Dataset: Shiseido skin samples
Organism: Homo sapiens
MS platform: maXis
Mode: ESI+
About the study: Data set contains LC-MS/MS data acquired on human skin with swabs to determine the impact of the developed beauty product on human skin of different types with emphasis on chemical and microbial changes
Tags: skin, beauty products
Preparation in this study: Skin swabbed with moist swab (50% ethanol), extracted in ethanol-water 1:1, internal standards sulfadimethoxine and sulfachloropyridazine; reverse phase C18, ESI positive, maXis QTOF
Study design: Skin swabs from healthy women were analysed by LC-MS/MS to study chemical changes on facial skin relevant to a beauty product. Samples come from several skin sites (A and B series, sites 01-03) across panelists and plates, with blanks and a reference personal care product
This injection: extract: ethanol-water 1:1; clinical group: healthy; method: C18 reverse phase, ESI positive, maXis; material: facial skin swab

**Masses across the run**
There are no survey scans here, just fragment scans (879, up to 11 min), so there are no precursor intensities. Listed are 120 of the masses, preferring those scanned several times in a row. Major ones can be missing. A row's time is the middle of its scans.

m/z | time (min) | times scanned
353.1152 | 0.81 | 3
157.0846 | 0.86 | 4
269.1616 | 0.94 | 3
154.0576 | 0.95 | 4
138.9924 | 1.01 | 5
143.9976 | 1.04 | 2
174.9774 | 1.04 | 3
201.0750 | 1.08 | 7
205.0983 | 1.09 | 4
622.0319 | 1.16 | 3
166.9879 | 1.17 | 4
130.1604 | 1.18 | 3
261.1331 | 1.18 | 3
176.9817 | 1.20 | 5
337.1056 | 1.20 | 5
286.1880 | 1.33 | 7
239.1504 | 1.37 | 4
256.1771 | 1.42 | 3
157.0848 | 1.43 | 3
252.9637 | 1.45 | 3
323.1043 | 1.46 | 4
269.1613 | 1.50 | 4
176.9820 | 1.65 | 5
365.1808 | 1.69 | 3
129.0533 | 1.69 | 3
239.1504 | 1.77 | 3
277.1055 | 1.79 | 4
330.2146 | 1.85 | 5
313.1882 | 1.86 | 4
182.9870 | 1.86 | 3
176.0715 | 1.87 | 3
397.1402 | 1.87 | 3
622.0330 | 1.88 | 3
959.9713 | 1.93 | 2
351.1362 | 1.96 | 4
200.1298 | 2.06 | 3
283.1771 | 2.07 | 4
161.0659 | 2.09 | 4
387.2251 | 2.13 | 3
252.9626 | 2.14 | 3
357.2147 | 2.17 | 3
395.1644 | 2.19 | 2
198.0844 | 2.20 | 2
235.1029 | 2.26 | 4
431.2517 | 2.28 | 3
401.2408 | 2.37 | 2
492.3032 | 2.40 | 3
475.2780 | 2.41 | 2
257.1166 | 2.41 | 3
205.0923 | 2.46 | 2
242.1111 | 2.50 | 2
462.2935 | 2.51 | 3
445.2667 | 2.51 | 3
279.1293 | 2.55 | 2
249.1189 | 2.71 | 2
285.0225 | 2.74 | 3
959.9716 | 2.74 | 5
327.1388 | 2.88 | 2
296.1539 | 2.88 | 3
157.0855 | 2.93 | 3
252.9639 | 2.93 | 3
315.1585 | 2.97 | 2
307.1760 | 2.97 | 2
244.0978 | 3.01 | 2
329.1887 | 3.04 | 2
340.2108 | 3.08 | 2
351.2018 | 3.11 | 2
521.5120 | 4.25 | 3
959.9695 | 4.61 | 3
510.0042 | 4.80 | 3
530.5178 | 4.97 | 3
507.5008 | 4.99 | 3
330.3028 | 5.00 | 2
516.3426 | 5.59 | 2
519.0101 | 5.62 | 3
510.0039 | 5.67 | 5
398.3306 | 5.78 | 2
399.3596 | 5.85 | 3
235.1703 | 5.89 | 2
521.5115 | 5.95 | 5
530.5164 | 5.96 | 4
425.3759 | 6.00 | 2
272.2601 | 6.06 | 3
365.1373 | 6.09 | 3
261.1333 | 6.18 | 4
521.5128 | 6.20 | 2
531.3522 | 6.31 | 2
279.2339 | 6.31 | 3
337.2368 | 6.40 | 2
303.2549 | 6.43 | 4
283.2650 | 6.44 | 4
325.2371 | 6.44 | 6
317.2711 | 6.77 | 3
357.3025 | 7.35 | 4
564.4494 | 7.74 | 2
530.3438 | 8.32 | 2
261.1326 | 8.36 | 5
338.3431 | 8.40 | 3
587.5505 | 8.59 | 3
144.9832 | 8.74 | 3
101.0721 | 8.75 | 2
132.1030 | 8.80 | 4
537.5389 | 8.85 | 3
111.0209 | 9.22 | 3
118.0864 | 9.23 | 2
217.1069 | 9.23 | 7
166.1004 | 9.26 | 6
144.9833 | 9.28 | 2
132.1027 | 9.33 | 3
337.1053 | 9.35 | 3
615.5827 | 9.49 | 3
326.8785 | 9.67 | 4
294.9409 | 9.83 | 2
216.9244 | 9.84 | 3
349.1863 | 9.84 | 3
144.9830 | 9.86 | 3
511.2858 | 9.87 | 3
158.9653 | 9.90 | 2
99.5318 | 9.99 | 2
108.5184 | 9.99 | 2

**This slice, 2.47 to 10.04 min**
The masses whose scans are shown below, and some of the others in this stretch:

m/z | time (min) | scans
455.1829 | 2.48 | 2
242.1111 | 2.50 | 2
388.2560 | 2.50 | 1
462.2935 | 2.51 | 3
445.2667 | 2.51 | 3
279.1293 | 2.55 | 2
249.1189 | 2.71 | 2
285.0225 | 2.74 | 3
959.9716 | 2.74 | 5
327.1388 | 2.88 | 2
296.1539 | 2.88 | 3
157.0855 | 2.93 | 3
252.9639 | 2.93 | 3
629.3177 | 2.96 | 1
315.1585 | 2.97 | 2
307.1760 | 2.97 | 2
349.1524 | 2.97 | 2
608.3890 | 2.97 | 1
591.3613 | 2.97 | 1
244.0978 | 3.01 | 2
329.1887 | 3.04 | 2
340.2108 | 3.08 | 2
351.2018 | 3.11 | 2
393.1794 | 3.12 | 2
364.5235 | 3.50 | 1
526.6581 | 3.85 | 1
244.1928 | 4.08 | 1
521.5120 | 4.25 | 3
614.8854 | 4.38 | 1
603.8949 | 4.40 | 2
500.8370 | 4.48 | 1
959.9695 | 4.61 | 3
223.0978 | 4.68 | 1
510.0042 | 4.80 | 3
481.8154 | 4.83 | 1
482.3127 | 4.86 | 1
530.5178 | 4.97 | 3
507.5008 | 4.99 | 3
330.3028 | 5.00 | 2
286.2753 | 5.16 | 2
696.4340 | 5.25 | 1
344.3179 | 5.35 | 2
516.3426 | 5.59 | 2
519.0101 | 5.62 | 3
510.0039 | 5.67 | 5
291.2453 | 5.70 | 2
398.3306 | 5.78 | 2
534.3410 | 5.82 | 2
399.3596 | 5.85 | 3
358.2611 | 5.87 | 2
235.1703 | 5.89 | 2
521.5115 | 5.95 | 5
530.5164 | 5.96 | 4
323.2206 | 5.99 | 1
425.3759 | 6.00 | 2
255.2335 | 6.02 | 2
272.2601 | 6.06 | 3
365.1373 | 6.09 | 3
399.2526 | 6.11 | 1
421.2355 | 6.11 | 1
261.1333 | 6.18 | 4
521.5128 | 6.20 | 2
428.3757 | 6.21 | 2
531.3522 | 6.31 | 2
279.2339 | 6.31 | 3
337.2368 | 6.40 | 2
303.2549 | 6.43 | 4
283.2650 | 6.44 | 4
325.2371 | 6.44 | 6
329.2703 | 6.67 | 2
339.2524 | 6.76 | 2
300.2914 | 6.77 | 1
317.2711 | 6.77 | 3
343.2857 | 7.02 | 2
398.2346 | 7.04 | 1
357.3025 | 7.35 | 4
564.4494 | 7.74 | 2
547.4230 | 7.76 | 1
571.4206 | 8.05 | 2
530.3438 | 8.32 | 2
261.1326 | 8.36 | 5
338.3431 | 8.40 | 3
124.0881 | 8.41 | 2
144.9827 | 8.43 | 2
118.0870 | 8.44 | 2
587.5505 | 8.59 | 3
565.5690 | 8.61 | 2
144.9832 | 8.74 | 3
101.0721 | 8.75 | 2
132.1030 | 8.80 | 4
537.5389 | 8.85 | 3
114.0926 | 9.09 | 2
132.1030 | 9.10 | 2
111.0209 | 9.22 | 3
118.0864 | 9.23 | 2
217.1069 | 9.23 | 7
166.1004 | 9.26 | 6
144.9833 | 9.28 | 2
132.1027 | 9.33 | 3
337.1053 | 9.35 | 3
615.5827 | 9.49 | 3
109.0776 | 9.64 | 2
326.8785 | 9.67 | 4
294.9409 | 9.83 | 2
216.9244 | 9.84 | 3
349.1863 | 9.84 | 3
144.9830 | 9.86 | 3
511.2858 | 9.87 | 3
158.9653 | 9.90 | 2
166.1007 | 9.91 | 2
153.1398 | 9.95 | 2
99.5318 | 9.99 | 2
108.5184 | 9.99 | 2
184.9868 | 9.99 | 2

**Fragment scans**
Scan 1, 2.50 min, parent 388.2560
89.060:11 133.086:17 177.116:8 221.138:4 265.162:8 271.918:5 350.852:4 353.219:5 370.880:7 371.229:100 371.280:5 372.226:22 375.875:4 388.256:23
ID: The ion is C16H38NO9+. Estimated probability 1.00. Class: Organooxygen compounds.
Annotated peaks:
89.060: C4H9O2+
133.086: C6H13O3+
353.219: C16H33O8+ (loss of H2O + NH3)
371.229: C16H35O9+ (loss of NH3)
372.226: C15H34NO9+ (loss of CH4)
388.256: C16H38NO9+ precursor

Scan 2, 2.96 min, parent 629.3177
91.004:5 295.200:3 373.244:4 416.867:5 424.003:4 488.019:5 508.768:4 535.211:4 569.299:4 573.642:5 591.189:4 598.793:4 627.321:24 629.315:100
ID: The ion is C26H54KO14+. This ion alone may not settle the call.

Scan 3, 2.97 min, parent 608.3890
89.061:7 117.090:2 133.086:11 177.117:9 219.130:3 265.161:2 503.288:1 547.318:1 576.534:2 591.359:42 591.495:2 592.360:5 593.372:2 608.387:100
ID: The ion is C26H58NO14+. Estimated probability 1.00. Class: Organooxygen compounds.
Annotated peaks:
89.061: C4H9O2+
133.086: C6H13O3+
265.161: C19H21O+
591.359: C26H55O14+ (loss of NH3)
608.387: C26H58NO14+ precursor

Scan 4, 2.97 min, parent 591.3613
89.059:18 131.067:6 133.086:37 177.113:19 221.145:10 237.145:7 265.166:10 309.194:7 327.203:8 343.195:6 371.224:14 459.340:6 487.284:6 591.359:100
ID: [M+H]+ of C26H54O14, probably HO-PEG13-OH, OCCOCCOCCOCCOCCOCCOCCOCCOCCOCCOCCOCCOCCO. Estimated probability 0.83. Class: Organooxygen compounds.
Annotated peaks:
89.059: C4H9O2+ (*CCOCCO)
133.086: C6H13O3+ (*CCOCCOCCO)
177.113: C8H17O4+ (*CCOCCOCCOCCO)
265.166: C12H25O6+ (*CCOCCOCCOCCOCCOCCO)
309.194: C14H29O7+ (*CCOCCOCCOCCOCCOCCOCCO)
327.203: C14H31O8+ (*OCCOCCOCCOCCOCCOCCOCCO)
343.195: C14H31O9+
371.224: C16H35O9+ (*OCCOCCOCCOCCOCCOCCOCCOCCO)
591.359: C26H55O14+ precursor
Structure candidates for C26H54O14 [M+H]+, most likely first:
HO-PEG13-OH, OCCOCCOCCOCCOCCOCCOCCOCCOCCOCCOCCOCCOCCO: 83%
other: 17%

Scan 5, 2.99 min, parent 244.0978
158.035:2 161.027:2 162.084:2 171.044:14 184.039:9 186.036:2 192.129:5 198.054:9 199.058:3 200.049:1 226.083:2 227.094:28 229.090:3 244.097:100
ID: Precursor loses C2H6O to 198.054. Tentative formulas, best first: C14H14NO3+ 0.94. The first would be C14H13NO3 as [M+H]+. Under C14H14NO3+: assigned product ions: 198.054 C12H8NO2+, 184.039 C11H6NO2+, 171.044 C11H7O2+.

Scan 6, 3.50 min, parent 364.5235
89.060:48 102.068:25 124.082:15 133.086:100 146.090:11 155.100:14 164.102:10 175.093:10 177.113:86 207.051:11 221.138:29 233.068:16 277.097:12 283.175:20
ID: Fragments with one fitting formula: 89.060 C4H9O2+. Commonly read as 89.060 (polyethylene glycol unit), though other structures fit.

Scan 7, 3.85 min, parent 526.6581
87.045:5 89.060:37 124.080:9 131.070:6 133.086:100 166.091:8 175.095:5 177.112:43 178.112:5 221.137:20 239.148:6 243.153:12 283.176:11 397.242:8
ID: Fragments with one fitting formula: 89.060 C4H9O2+, 87.045 C4H7O2+. Commonly read as 89.060 (polyethylene glycol unit), though other structures fit.

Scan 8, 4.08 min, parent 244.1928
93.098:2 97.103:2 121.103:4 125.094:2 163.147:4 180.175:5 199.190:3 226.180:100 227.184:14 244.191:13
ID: Likely formula C13H25NO3 ([M+H]+, ion C13H26NO3+). Estimated probability 0.97.
Annotated peaks:
180.175: C12H22N+ (loss of CH2O2 + H2O)
226.180: C13H24NO2+ (loss of H2O)
244.191: C13H26NO3+ precursor

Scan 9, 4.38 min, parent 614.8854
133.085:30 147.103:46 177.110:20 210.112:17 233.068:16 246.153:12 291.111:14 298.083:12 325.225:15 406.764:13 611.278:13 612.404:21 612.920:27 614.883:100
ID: Unknown.

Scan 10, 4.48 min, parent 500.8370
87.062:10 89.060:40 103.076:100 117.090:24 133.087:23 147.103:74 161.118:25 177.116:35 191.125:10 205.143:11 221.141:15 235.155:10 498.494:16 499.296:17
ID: Fragments with one fitting formula: 89.060 C4H9O2+. Commonly read as 89.060 (polyethylene glycol unit), though other structures fit.

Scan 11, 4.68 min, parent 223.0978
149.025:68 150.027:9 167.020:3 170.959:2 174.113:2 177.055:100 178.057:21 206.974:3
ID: Best structure, with high confidence: Diethyl phthalate, CCOC(=O)c1ccccc1C(=O)OCC (C12H14O4, [M+H]+). Estimated probability 0.95.
Annotated peaks:
149.025: C8H5O3+ (loss of C4H10O)
177.055: C10H9O3+ (loss of C2H6O)
Structure candidates for C12H14O4 [M+H]+, most likely first:
Diethyl phthalate, CCOC(=O)c1ccccc1C(=O)OCC: 95%
other: 5%

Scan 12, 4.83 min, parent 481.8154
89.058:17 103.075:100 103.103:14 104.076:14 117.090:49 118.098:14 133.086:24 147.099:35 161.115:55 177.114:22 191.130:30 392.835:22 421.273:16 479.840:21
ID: Fragments with one fitting formula: 118.098 C4H12N3O+, 89.058 C4H9O2+. Commonly read as 89.058 (polyethylene glycol unit), though other structures fit.

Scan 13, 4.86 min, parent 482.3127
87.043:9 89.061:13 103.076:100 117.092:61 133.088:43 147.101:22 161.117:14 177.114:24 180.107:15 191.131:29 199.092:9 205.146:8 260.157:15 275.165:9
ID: Fragments with one fitting formula: 89.061 C4H9O2+, 87.043 C4H7O2+.

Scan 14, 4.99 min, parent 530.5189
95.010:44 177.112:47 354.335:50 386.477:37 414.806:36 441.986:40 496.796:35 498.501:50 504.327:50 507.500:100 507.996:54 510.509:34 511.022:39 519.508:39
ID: Precursor loses HF to 510.509.

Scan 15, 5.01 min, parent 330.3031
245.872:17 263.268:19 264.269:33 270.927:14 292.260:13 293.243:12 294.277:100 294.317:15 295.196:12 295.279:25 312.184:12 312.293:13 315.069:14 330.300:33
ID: Ion formula probably C19H40NO3+.

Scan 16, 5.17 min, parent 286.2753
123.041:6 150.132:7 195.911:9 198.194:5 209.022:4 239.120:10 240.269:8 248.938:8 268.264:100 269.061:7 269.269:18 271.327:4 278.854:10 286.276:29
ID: Likely formula C17H35NO2 ([M+H]+, ion C17H36NO2+). Estimated probability 0.81.
Annotated peaks:
240.269: C16H34N+ (loss of CH2O2)
268.264: C17H34NO+ (loss of H2O)
286.276: C17H36NO2+ precursor

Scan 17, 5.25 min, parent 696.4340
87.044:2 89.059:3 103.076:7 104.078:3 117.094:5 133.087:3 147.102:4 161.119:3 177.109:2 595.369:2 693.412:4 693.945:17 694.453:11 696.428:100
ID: Fragments with one fitting formula: 89.059 C4H9O2+, 87.044 C4H7O2+. Commonly read as 89.059 (polyethylene glycol unit), though other structures fit.

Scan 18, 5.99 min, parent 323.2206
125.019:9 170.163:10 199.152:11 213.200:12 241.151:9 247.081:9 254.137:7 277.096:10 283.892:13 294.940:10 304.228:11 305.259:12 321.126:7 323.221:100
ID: Ion formula probably C17H32NaO4+. This ion alone may not settle the call.

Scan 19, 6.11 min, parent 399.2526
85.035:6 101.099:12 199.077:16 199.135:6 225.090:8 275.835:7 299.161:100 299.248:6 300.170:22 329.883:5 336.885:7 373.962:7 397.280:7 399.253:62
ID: Tentatively Tri(butoxyethyl)phosphate, CCCCOCCOP(=O)(OCCOCCCC)OCCOCCCC or a related isomer (C18H39O7P, [M+H]+). Estimated probability 0.68. Class: Organic phosphoric acids and derivatives.
Annotated peaks:
199.135: C11H19O3+
225.090: C8H18O5P+ (loss of C10H22O2)
299.161: C12H28O6P+ (loss of C6H12O)
399.253: C18H40O7P+ precursor
Structure candidates for C18H39O7P [M+H]+, most likely first:
Tri(butoxyethyl)phosphate, CCCCOCCOP(=O)(OCCOCCCC)OCCOCCCC: 54%
tris[1-(2-methylpropoxy)ethyl] phosphate, CC(C)COC(C)OP(=O)(OC(C)OCC(C)C)OC(C)OCC(C)C: 16%
other: 30%

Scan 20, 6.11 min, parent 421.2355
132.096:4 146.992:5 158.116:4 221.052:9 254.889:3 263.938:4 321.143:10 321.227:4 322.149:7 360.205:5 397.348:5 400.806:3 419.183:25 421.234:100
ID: Comes out with scan 19, and the two masses fit one molecule, C18H39O7P, as [M+H]+ there and [M+Na]+ here. That would make the ion C18H39NaO7P+.

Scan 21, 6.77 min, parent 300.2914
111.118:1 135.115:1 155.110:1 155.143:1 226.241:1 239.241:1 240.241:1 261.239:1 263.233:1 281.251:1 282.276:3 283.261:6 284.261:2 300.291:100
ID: Likely formula C18H37NO2 ([M+H]+, ion C18H38NO2+). Estimated probability 0.90.
Annotated peaks:
111.118: C8H15+ (loss of C10H23NO2)
135.115: C10H15+
155.143: C10H19O+ (loss of C8H19NO)
282.276: C18H36NO+ (loss of H2O)
283.261: C18H35O2+ (loss of NH3)
284.261: C17H34NO2+ (loss of CH4)
300.291: C18H38NO2+ precursor

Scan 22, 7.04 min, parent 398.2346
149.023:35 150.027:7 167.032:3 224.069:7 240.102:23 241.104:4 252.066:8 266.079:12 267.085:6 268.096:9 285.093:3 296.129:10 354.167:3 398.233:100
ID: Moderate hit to Diethylamino hydroxybenzoyl hexyl benzoate, CCCCCCOC(=O)c1ccccc1C(=O)c1ccc(N(CC)CC)cc1O; C24H31NO4 as [M+H]+. The formula is firmer than the structure. Belongs to Benzene and substituted derivatives.
Annotated peaks:
149.023: C8H5O3+
224.069: C14H10NO2+ (loss of C10H22O2)
240.102: C15H14NO2+ (loss of C9H18O2)
268.096: C16H14NO3+ (loss of C8H18O)
296.129: C18H18NO3+ (loss of C6H14O)
354.167: C21H24NO4+ (loss of C3H8)
398.233: C24H32NO4+ precursor

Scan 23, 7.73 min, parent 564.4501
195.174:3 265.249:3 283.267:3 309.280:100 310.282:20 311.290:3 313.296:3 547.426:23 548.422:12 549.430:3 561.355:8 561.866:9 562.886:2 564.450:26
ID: Tentatively CCCCCCCCC=CCCCCCCCC(=O)OCCOCCOCCOCCOCCOCCO or a related isomer (C30H58O8, [M+NH4]+). Estimated probability 0.70. Class: Fatty Acyls.
Annotated peaks:
309.280: C20H37O2+
547.426: C30H59O8+ (loss of NH3)
548.422: C29H58NO8+ (loss of CH4)
564.450: C30H62NO8+ precursor

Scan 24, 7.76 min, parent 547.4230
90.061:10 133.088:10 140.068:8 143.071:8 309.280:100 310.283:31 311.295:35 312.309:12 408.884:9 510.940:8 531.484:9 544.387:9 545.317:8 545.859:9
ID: Appears at about the same time as scan 23, and the two masses fit one molecule, C30H58O8, as [M+NH4]+ there and [M+H]+ here. So this ion is probably C30H59O8+.
Annotated peaks:
143.071: C7H11O3+
309.280: C20H37O2+
311.295: C20H39O2+

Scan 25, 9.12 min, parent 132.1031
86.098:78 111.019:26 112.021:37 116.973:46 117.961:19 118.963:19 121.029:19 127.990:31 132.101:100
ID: Ion formula probably C6H14NO2+.

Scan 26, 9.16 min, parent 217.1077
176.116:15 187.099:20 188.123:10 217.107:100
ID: Likely inorganic or metal-containing ion. This scan alone may not settle the call. Estimated probability 0.61.

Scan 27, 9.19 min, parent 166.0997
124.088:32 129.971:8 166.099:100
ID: Likely formula C8H11N3O ([M+H]+, ion C8H12N3O+). This scan alone may not settle the call. Estimated probability 0.72.
Annotated peaks:
124.088: C6H10N3+ (loss of C2H2O)
166.099: C8H12N3O+ precursor

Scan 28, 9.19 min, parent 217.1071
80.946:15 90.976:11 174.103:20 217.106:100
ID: Likely inorganic or metal-containing ion. This scan alone may not settle the call. Estimated probability 0.73.

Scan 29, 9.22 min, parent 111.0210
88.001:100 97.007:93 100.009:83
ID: Ion formula probably C2H8O3P+. This scan alone may not settle the call.

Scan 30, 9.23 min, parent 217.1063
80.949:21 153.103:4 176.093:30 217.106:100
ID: Likely inorganic or metal-containing ion. This scan alone may not settle the call. Estimated probability 0.78.

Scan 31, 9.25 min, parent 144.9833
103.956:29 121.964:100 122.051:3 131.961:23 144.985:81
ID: Ion formula probably C5H2N2NaS+. This scan alone may not settle the call. Some main peaks are unassigned, so the spectrum may be mixed.

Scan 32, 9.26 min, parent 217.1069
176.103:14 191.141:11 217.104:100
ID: Likely inorganic or metal-containing ion. This scan alone may not settle the call. Estimated probability 0.67.

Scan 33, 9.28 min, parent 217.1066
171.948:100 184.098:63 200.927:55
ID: Likely inorganic or metal-containing ion. This scan alone may not settle the call. Estimated probability 0.66.

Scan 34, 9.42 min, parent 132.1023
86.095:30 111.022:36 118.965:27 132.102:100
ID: Likely formula C6H13NO2 ([M+H]+, ion C6H14NO2+).

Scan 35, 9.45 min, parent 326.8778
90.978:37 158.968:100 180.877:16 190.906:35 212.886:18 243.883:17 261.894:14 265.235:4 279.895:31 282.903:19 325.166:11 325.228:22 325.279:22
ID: Likely inorganic or metal-containing ion. This scan alone may not settle the call. Estimated probability 0.72.

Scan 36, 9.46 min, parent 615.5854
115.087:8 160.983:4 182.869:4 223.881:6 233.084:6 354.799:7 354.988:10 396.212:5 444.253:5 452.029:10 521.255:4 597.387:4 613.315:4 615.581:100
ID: The ion is C38H76N2NaO2+. This ion alone may not settle the call.

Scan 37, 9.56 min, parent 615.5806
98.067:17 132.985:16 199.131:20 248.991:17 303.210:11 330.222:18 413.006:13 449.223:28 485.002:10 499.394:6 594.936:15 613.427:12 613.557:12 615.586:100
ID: The ion is C38H76N2NaO2+. This ion alone may not settle the call.

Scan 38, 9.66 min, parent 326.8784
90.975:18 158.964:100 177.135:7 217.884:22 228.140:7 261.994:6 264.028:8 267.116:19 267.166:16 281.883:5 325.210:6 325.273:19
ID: Likely salt cluster ion: C2H6O6Cl2Na4K+. This scan alone may not settle the call. Estimated probability 0.94.

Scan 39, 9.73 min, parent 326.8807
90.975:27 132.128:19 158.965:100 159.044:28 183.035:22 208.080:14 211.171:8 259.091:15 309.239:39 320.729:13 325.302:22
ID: Likely inorganic or metal-containing ion. This scan alone may not settle the call. Estimated probability 0.75.

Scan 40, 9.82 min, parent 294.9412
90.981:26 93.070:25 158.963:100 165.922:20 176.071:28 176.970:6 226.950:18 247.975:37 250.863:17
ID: Likely salt cluster ion. This scan alone may not settle the call. Estimated probability 0.90.

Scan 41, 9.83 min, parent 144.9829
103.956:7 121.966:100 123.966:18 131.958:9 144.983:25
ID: Ion formula probably C5H2N2NaS+. This scan alone may not settle the call. Some main peaks are unassigned, so the spectrum may be mixed.

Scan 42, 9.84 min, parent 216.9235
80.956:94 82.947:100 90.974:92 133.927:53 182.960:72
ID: Likely salt cluster ion: C2O2ClF3Na3+. This scan alone may not settle the call. Estimated probability 0.95.

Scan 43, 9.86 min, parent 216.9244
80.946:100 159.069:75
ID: Likely salt cluster ion: C2H2O4ClNa4+. This scan alone may not settle the call. Estimated probability 0.95.

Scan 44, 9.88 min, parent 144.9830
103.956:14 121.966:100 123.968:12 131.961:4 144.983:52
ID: Ion formula probably C5H2N2NaS+. This scan alone may not settle the call. Some main peaks are unassigned, so the spectrum may be mixed.

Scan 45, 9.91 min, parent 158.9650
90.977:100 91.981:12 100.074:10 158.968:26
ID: Likely salt cluster ion. This scan alone may not settle the call. Estimated probability 0.95.

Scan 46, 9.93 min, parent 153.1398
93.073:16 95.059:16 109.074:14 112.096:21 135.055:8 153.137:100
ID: Ion formula probably C9H17N2+. This scan alone may not settle the call.

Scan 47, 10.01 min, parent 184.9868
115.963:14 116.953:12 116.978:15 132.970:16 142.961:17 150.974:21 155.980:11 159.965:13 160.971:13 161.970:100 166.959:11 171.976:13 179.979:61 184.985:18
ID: Likely inorganic or metal-containing ion. This scan alone may not settle the call. Estimated probability 0.78.

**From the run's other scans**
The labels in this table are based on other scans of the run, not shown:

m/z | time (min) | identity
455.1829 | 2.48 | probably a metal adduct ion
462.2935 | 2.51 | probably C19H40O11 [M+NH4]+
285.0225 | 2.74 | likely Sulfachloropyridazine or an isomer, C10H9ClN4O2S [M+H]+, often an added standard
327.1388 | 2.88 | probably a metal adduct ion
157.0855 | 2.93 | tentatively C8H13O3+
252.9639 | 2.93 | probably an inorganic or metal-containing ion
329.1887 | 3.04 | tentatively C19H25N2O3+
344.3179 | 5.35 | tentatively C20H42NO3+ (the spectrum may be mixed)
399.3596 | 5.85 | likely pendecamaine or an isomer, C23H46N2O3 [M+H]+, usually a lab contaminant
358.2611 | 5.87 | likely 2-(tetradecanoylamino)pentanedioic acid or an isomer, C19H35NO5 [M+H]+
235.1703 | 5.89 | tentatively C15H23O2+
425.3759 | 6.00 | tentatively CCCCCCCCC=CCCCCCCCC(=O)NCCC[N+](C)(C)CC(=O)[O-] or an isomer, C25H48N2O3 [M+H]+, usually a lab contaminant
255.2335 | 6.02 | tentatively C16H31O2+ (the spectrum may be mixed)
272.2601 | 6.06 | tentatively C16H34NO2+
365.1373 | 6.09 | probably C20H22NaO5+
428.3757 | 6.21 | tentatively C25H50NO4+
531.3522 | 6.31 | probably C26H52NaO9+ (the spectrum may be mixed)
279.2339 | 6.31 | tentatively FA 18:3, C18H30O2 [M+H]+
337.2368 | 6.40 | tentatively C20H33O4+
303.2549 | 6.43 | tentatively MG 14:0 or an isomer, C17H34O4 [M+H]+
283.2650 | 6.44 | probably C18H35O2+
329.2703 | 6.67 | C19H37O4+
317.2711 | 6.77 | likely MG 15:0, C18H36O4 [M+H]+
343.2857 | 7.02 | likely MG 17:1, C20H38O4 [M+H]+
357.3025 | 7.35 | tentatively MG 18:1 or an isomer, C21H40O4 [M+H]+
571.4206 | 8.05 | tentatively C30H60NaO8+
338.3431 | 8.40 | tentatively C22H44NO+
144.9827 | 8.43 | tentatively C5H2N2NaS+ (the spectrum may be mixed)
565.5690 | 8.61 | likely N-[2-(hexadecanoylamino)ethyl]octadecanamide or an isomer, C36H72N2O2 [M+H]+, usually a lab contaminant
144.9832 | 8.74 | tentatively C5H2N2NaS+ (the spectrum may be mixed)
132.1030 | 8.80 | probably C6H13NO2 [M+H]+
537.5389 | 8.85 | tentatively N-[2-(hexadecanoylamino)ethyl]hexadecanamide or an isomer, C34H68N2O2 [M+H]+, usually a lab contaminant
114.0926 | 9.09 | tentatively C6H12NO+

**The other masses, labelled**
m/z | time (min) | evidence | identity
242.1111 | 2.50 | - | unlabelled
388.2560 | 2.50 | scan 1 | C16H38NO9+
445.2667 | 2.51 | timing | probably [M+H]+ of the molecule that gives 462.2935 (C19H40O11)
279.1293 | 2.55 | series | probably a PEG-type polymer or detergent, in a series with steps of C2H4O
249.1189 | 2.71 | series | probably a PEG-type polymer or detergent, in a series with steps of C2H4O
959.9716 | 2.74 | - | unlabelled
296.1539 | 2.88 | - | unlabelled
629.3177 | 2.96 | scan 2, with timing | probably [M+K]+ of the molecule that gives 591.3613 (likely HO-PEG13-OH), usually a lab contaminant
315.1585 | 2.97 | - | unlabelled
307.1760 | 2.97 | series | probably a PEG-type polymer or detergent, in a series with steps of C2H4O
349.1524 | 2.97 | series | probably a PEG-type polymer or detergent, in a series with steps of C2H4O
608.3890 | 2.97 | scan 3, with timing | probably [M+NH4]+ of the molecule that gives 591.3613 (likely HO-PEG13-OH), usually a lab contaminant
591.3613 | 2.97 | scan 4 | likely HO-PEG13-OH, C26H54O14 [M+H]+, usually a lab contaminant
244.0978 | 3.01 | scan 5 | unlabelled
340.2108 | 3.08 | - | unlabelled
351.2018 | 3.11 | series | probably a PEG-type polymer or detergent, in a series with steps of C2H4O
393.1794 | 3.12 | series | probably a PEG-type polymer or detergent, in a series with steps of C2H4O
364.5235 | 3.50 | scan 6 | unlabelled
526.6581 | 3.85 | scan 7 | unlabelled
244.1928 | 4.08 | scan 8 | probably C13H25NO3 [M+H]+
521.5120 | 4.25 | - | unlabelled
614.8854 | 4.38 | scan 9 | unlabelled
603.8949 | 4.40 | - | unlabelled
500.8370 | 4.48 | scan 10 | unlabelled
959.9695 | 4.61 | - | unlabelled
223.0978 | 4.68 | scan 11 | Diethyl phthalate, C12H14O4 [M+H]+, usually a lab contaminant
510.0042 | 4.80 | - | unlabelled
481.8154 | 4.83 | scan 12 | unlabelled
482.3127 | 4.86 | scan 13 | unlabelled
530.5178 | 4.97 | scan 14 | unlabelled
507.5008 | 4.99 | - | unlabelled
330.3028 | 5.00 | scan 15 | tentatively C19H40NO3+
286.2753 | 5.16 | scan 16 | probably C17H35NO2 [M+H]+
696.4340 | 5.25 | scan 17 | unlabelled
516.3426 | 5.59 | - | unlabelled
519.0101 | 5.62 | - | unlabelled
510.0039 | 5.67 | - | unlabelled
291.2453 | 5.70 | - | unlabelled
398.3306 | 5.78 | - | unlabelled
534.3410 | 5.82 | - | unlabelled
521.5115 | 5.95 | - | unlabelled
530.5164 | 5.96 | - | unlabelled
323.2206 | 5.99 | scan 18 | tentatively C17H32NaO4+
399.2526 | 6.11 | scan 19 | tentatively Tri(butoxyethyl)phosphate or an isomer, C18H39O7P [M+H]+, usually a lab contaminant
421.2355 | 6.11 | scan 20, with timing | probably [M+Na]+ of the molecule that gives 399.2526 (tentatively Tri(butoxyethyl)phosphate or an isomer), usually a lab contaminant
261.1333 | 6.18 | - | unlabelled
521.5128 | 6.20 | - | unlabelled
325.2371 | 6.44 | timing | probably [M+Na]+ of the molecule that gives 303.2549 (tentatively MG 14:0 or an isomer)
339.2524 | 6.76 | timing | probably [M+Na]+ of the molecule that gives 317.2711 (likely MG 15:0)
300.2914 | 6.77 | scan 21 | probably C18H37NO2 [M+H]+
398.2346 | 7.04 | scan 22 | tentatively Diethylamino hydroxybenzoyl hexyl benzoate or an isomer, C24H31NO4 [M+H]+
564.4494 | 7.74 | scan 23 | tentatively CCCCCCCCC=CCCCCCCCC(=O)OCCOCCOCCOCCOCCOCCO or an isomer, C30H58O8 [M+NH4]+, usually a lab contaminant
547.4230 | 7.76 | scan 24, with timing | probably [M+H]+ of the molecule that gives 564.4494 (tentatively CCCCCCCCC=CCCCCCCCC(=O)OCCOCCOCCOCCOCCOCCO or an isomer), usually a lab contaminant
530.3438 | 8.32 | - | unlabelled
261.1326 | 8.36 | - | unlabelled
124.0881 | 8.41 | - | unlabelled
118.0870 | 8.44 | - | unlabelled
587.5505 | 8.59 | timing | probably [M+Na]+ of the molecule that gives 565.5690 (likely N-[2-(hexadecanoylamino)ethyl]octadecanamide or an isomer), usually a lab contaminant
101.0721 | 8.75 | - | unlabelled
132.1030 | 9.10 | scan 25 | tentatively C6H14NO2+
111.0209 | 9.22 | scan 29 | tentatively C2H8O3P+
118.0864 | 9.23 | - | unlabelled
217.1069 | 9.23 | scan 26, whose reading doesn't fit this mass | unlabelled
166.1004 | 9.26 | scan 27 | probably C8H11N3O [M+H]+
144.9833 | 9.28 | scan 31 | tentatively C5H2N2NaS+ (the spectrum may be mixed)
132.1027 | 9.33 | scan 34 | probably C6H13NO2 [M+H]+
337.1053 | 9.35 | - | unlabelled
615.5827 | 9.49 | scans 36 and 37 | probably C38H76N2NaO2+
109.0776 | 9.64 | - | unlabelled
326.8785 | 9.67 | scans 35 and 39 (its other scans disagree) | probably an inorganic or metal-containing ion
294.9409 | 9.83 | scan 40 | probably a salt cluster ion
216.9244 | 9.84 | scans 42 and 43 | probably a salt cluster ion
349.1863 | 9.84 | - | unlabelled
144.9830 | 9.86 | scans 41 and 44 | tentatively C5H2N2NaS+ (the spectrum may be mixed)
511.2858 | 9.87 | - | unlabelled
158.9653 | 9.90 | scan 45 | probably a salt cluster ion
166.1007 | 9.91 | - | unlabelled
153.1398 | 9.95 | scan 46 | tentatively C9H17N2+
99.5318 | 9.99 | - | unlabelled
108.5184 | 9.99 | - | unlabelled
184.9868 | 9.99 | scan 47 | probably an inorganic or metal-containing ion

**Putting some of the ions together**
- At 2.51 min, 2 masses probably come from one molecule, C19H40O11: 462.2935 [M+NH4]+ and 445.2667 [M+H]+.
- At 2.97 min, 3 masses probably come from one molecule, likely HO-PEG13-OH (C26H54O14), usually a lab contaminant: 591.3613 [M+H]+, 608.3890 [M+NH4]+ and 629.3177 [M+K]+.
- At 6.11 min, 2 masses probably come from one molecule, tentatively Tri(butoxyethyl)phosphate or an isomer (C18H39O7P), usually a lab contaminant: 399.2526 [M+H]+ and 421.2355 [M+Na]+.
- At 6.43 min, 2 masses probably come from one molecule, tentatively MG 14:0 or an isomer (C17H34O4): 303.2549 [M+H]+ and 325.2371 [M+Na]+.
- At 6.77 min, 2 masses probably come from one molecule, likely MG 15:0 (C18H36O4): 317.2711 [M+H]+ and 339.2524 [M+Na]+.
- At 7.74 min, 2 masses probably come from one molecule, tentatively CCCCCCCCC=CCCCCCCCC(=O)OCCOCCOCCOCCOCCOCCO or an isomer (C30H58O8), usually a lab contaminant: 564.4494 [M+NH4]+ and 547.4230 [M+H]+.
- At 8.61 min, 2 masses probably come from one molecule, likely N-[2-(hexadecanoylamino)ethyl]octadecanamide or an isomer (C36H72N2O2), usually a lab contaminant: 565.5690 [M+H]+ and 587.5505 [M+Na]+.